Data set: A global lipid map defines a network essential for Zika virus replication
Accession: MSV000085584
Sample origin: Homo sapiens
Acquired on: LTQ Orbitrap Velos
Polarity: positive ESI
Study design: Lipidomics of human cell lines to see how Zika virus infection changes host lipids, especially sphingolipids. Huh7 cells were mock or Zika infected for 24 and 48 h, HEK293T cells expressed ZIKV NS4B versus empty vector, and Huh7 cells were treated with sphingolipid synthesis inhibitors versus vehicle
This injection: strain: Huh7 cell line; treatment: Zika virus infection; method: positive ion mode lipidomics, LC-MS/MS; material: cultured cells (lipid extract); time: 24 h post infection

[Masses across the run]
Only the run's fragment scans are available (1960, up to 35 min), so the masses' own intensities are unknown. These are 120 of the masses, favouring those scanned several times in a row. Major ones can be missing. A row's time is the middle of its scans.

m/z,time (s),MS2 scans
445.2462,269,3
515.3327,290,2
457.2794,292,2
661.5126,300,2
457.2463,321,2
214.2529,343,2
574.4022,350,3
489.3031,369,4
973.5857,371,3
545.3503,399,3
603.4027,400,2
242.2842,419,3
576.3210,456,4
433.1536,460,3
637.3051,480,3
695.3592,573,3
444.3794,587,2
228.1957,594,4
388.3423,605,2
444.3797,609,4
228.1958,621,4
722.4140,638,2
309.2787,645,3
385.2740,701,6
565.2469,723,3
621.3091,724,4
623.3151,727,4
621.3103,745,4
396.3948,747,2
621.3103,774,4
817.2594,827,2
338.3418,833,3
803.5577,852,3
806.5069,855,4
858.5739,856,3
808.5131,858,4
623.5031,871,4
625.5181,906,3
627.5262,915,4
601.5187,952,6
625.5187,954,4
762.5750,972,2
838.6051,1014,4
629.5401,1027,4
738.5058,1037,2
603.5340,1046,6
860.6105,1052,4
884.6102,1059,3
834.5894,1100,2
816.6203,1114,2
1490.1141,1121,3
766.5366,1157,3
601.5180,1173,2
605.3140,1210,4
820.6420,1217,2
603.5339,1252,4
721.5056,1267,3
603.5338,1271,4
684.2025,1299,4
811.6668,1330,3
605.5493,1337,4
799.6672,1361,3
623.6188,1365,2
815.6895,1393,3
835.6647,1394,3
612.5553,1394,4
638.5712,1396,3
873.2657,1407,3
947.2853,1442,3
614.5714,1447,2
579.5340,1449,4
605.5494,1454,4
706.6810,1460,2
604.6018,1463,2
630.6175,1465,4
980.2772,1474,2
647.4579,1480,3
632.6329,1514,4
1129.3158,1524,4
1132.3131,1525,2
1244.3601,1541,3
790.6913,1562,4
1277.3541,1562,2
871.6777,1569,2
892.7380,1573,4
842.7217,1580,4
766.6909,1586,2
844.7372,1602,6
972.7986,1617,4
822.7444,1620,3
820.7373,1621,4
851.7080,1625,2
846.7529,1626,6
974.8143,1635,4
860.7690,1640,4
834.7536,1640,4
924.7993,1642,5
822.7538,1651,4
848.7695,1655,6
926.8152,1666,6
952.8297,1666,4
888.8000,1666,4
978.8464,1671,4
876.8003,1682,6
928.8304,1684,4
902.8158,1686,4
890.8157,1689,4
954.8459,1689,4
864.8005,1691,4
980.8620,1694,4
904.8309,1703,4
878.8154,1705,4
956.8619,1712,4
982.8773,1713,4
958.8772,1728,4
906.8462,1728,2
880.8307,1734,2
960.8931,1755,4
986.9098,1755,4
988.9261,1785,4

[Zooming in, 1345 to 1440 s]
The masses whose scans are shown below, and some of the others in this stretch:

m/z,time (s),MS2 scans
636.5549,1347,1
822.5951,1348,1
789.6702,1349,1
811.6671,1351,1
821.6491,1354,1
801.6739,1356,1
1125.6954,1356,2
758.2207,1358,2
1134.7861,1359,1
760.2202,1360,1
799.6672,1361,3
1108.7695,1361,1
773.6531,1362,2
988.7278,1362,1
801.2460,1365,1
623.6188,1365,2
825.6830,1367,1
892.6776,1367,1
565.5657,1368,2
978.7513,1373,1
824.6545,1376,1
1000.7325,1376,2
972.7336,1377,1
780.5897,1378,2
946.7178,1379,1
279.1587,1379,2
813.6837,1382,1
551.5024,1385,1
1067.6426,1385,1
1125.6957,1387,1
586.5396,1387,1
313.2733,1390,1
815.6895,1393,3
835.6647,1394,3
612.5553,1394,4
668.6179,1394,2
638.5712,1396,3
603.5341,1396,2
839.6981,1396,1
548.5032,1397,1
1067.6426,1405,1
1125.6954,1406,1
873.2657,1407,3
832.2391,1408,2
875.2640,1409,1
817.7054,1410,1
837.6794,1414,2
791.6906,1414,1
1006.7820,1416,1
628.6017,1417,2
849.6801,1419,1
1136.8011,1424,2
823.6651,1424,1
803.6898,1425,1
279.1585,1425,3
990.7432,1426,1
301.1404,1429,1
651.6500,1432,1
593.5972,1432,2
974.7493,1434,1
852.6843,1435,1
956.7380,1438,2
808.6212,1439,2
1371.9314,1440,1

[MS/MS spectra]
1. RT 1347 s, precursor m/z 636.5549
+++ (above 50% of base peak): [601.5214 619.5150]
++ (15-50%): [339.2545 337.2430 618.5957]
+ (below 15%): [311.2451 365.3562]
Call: Ion formula probably C39H74NO5+.

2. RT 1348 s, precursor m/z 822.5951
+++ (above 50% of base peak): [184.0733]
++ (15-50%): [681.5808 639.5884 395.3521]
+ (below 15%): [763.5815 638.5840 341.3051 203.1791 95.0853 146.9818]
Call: Ion formula probably C47H85NO8P+. Confidence 0.80. Likely class: Glycerophospholipids.

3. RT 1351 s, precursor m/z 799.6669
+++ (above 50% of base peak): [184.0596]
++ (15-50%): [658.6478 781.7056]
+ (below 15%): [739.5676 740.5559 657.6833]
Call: Mass differences fit C2H8NO4P to 658.6478. Ion formula probably C46H92N2O6P+. This scan alone may not settle the call.

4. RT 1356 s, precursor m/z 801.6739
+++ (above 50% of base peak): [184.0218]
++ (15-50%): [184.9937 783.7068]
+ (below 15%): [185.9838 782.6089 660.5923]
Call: Ion formula probably C46H92N2O6P+. What was isolated is the M+2 isotope of that ion.

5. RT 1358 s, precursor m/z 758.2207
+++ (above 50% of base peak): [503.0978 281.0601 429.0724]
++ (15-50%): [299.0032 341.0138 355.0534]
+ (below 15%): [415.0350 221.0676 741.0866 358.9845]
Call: Likely siloxane background ion. This scan alone may not settle the call. Confidence 0.93.

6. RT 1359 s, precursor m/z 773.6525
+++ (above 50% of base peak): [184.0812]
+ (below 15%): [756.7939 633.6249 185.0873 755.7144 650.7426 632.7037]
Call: Ion formula probably C44H90N2O6P+.

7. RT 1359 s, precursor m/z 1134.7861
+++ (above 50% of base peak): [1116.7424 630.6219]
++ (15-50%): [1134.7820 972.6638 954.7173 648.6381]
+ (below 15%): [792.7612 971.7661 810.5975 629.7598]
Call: Ion C60H112NO18+, likely [M+H]+ of C60H111NO18; structure open.

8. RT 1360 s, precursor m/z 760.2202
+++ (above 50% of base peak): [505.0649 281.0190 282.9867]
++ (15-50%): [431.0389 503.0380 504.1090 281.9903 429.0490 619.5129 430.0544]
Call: Likely siloxane background ion. This scan alone may not settle the call. Confidence 0.93.

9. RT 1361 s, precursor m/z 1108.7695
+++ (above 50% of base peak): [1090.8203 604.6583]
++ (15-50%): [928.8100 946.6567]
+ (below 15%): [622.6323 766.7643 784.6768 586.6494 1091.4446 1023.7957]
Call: Ion formula probably C58H110NO18+. This scan alone may not settle the call. Much of the strong signal is not assigned to this ion.

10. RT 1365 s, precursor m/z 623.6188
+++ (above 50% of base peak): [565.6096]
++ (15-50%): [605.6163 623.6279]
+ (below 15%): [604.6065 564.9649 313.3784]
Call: Likely inorganic or metal-containing ion. Confidence 0.65.

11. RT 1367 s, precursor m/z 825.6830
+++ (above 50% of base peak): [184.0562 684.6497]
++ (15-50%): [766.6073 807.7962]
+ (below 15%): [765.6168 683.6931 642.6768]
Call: Ion formula probably C48H94N2O6P+. This scan alone may not settle the call. Much of the strong signal is not assigned to this ion.

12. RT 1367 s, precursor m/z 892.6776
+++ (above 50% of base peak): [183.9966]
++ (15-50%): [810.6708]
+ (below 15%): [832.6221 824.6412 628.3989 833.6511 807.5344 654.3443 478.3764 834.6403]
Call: The ion is C52H95NO8P+. This scan alone may not settle the call. Much of the strong signal is not assigned to this ion.

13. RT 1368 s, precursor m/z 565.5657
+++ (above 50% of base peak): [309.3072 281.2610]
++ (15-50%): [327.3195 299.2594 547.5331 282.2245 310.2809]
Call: The ion is C36H73N2O2+. This scan alone may not settle the call. Much of the strong signal is not assigned to this ion.

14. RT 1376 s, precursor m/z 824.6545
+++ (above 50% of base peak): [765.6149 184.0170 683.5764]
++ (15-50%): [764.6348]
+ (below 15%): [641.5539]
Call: Mass differences fit C2H4O2 to 764.6348. Tentatively the lipid PC O-40:4 (C48H90NO7P, [M+H]+). This scan alone may not settle the call. Confidence 0.60.

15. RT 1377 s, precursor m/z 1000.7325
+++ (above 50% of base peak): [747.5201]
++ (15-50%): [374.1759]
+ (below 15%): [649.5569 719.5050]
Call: Tentatively the lipid PS O-51:5 (C57H104NO9P, [M+Na]+). Confidence 0.56.

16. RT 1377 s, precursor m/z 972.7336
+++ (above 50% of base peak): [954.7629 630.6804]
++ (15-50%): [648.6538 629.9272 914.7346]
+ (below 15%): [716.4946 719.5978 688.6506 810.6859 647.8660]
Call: Ion formula probably C54H102NO13+. This scan alone may not settle the call.

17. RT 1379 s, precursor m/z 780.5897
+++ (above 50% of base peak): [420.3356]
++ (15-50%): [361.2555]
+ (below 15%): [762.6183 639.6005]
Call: Ion formula probably C45H83NO7P+. This scan alone may not settle the call. Confidence 0.73.

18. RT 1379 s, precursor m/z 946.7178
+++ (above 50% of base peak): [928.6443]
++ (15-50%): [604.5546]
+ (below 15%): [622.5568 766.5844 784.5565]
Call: The ion is C52H100NO13+. This scan alone may not settle the call. Much of the strong signal is not assigned to this ion.

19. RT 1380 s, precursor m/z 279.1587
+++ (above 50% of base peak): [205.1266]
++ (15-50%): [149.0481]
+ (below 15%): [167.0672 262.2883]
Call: Ion formula probably C16H23O4+. Much of the strong signal is not assigned to this ion.

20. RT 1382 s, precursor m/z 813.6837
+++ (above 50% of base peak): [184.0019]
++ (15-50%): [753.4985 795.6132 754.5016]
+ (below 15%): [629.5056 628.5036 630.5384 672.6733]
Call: Ion formula probably C47H94N2O6P+. This scan alone may not settle the call.

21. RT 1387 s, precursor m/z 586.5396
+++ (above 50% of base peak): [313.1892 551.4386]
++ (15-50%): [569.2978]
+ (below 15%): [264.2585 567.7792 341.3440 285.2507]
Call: Ion formula probably C35H72NO5+. Much of the strong signal is not assigned to this ion.

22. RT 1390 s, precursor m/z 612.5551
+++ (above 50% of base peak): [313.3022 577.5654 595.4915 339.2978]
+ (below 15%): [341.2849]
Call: Ion formula probably C37H74NO5+. Much of the strong signal is not assigned to this ion.

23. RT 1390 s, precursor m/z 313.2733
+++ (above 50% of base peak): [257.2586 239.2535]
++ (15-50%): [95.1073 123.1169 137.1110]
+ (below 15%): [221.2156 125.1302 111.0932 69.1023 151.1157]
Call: Ion formula probably C19H37O3+. This scan alone may not settle the call. Much of the strong signal is not assigned to this ion.

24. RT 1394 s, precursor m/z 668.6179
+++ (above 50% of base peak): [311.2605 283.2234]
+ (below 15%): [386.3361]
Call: The ion is C41H82NO5+. Confidence 0.96. Likely class: Glycerolipids. This scan alone may not settle the call.

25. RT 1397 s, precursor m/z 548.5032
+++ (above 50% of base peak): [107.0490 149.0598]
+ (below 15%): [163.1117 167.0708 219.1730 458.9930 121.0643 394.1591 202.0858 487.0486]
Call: Likely Irganox 1076, CCCCCCCCCCCCCCCCCCOC(=O)CCc1cc(C(C)(C)C)c(O)c(C(C)(C)C)c1 or a close isomer (C35H62O3, [M+NH4]+). Confidence 0.81.

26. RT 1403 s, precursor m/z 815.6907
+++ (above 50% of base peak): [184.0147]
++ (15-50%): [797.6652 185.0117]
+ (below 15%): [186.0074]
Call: Ion formula probably C47H94N2O6P+. What was isolated is the M+2 isotope of that ion.

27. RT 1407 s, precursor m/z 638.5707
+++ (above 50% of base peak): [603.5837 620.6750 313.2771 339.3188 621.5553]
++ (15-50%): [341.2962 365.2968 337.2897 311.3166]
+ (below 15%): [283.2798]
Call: Ion formula probably C39H76NO5+. Much of the strong signal is not assigned to this ion.

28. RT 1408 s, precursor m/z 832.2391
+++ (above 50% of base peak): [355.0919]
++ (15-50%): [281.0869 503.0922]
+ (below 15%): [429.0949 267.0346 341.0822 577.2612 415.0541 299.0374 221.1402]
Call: Likely siloxane background ion. This scan alone may not settle the call. Confidence 0.93.

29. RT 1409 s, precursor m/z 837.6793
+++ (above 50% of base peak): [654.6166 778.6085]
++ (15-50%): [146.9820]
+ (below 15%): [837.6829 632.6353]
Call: Mass differences fit C3H9N to 778.6085. Probably SM 42:1;O2, C47H95N2O6P, as [M+Na]+. Confidence 0.83.

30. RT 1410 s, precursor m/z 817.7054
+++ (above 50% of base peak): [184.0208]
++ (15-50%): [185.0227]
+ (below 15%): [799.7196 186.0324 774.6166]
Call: Ion formula probably C47H96N2O6P+. What was isolated is the M+2 isotope of that ion.

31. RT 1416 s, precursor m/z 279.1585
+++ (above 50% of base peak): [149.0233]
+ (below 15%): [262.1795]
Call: Ion C16H23O4+, likely [M+H]+ of C16H22O4; structure open. Confidence 0.83.
Possible structures for C16H22O4 [M+H]+ (probability):
Diisobutyl phthalate, CC(C)COC(=O)c1ccccc1C(=O)OCC(C)C, p=29%
Dibutyl phthalate, CCCCOC(=O)c1ccccc1C(=O)OCCCC, p=7%
Octyl hydrogen phthalate, CCCCCCCCOC(=O)c1ccccc1C(=O)O, p=6%
MEHP, CCCCC(CC)COC(=O)c1ccccc1C(=O)O, p=5%
not listed, p=53%

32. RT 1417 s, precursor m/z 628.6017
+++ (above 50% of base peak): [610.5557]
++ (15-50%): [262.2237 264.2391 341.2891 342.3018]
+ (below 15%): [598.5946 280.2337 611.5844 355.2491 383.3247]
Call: The ion is C42H78NO2+. This scan alone may not settle the call. Much of the strong signal is not assigned to this ion.

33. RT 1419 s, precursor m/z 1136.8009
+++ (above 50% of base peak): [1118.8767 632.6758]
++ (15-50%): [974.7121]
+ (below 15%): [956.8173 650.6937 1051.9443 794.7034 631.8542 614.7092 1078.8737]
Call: Ion formula probably C60H114NO18+. This scan alone may not settle the call.

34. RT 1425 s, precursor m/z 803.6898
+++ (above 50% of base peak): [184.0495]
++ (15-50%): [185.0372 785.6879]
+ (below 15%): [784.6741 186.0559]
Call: Tentatively the lipid PE-Cer 44:1;O2 (C46H93N2O6P, [M+H]+). What was isolated is the M+2 isotope of that ion. Confidence 0.61.

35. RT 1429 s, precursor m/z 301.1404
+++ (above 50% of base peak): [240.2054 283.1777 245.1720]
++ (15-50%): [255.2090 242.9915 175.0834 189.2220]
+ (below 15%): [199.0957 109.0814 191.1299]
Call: The ion is C16H22NaO4+. This ion alone may not settle the call.

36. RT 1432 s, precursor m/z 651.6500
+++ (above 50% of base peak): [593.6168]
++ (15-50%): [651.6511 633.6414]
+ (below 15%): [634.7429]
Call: Likely inorganic or metal-containing ion. Confidence 0.65.

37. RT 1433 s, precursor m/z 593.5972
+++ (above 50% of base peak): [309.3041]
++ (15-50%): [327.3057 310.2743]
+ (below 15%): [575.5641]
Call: The ion is C38H77N2O2+. This scan alone may not settle the call. Confidence 0.95.

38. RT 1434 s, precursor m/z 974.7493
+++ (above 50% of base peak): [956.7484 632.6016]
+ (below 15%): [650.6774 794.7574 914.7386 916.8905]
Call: Ion formula probably C54H104NO13+.

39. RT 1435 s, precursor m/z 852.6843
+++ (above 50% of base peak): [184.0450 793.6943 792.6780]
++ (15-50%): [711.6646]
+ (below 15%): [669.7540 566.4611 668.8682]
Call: Mass differences fit C2H8NO4P to 711.6646. Ion formula probably C50H95NO7P+. This scan alone may not settle the call.

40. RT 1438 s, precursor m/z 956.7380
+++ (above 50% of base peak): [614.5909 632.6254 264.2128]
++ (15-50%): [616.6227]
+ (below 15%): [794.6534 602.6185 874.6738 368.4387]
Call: The ion is C54H102NO12+. This scan alone may not settle the call.

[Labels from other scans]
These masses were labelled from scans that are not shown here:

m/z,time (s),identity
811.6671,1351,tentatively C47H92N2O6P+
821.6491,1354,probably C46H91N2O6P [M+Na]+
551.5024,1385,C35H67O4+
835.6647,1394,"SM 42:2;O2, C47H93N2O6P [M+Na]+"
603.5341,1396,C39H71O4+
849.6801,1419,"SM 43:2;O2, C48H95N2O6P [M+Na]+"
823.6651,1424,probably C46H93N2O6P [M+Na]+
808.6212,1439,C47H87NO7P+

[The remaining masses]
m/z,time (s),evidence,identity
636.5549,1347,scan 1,tentatively C39H74NO5+
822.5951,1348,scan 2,tentatively C47H85NO8P+
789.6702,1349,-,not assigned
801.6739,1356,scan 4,perhaps an isotope peak of C46H92N2O6P+
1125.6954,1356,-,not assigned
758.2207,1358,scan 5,probably a siloxane background ion
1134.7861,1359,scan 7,probably C60H111NO18 [M+H]+
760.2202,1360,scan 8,probably a siloxane background ion
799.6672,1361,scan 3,tentatively C46H92N2O6P+
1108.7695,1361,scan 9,tentatively C58H110NO18+ (the spectrum may be mixed)
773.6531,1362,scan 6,tentatively C44H90N2O6P+
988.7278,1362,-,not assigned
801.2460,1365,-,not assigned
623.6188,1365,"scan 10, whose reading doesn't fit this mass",not assigned
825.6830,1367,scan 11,tentatively C48H94N2O6P+ (the spectrum may be mixed)
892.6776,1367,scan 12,probably C52H95NO8P+ (the spectrum may be mixed)
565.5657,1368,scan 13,probably C36H73N2O2+ (the spectrum may be mixed)
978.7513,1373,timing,probably [M+H]+ of the molecule that gives 1000.7325 (tentatively PS O-51:5)
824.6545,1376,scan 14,"tentatively PC O-40:4, C48H90NO7P [M+H]+"
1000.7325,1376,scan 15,"tentatively PS O-51:5, C57H104NO9P [M+Na]+"
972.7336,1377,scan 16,tentatively C54H102NO13+
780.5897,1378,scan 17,tentatively C45H83NO7P+
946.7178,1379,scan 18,probably C52H100NO13+ (the spectrum may be mixed)
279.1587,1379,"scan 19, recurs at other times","tentatively C16H23O4+ (the spectrum may be mixed) (perhaps background, or a peak's tail)"
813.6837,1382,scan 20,tentatively C47H94N2O6P+
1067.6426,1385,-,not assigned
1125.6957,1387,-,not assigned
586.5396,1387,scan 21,tentatively C35H72NO5+ (the spectrum may be mixed)
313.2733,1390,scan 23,tentatively C19H37O3+ (the spectrum may be mixed)
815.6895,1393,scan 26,perhaps an isotope peak of C47H94N2O6P+
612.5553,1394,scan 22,tentatively C37H74NO5+ (the spectrum may be mixed)
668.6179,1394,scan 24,probably C41H82NO5+
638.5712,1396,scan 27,tentatively C39H76NO5+ (the spectrum may be mixed)
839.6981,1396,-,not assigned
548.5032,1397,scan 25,"likely Irganox 1076 or an isomer, C35H62O3 [M+NH4]+, usually a lab contaminant"
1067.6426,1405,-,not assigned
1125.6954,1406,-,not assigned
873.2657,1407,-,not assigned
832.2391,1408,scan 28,probably a siloxane background ion
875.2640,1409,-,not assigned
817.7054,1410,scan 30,perhaps an isotope peak of C47H96N2O6P+
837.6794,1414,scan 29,"likely SM 42:1;O2, C47H95N2O6P [M+Na]+"
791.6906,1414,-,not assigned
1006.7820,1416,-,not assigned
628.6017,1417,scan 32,probably C42H78NO2+ (the spectrum may be mixed)
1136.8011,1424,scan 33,tentatively C60H114NO18+
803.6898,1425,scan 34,perhaps an isotope peak of C46H94N2O6P+
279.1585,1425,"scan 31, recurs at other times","probably C16H22O4 [M+H]+ (perhaps background, or a peak's tail)"
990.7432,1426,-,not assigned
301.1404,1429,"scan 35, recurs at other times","probably C16H22NaO4+ (perhaps background, or a peak's tail)"
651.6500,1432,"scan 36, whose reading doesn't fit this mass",not assigned
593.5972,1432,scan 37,probably C38H77N2O2+
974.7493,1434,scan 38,tentatively C54H104NO13+
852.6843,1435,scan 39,tentatively C50H95NO7P+
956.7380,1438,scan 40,probably C54H102NO12+
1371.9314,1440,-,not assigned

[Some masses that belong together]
- At 1376 s, 2 masses probably come from one molecule, tentatively PS O-51:5 (C57H104NO9P): 1000.7325 [M+Na]+ and 978.7513 [M+H]+.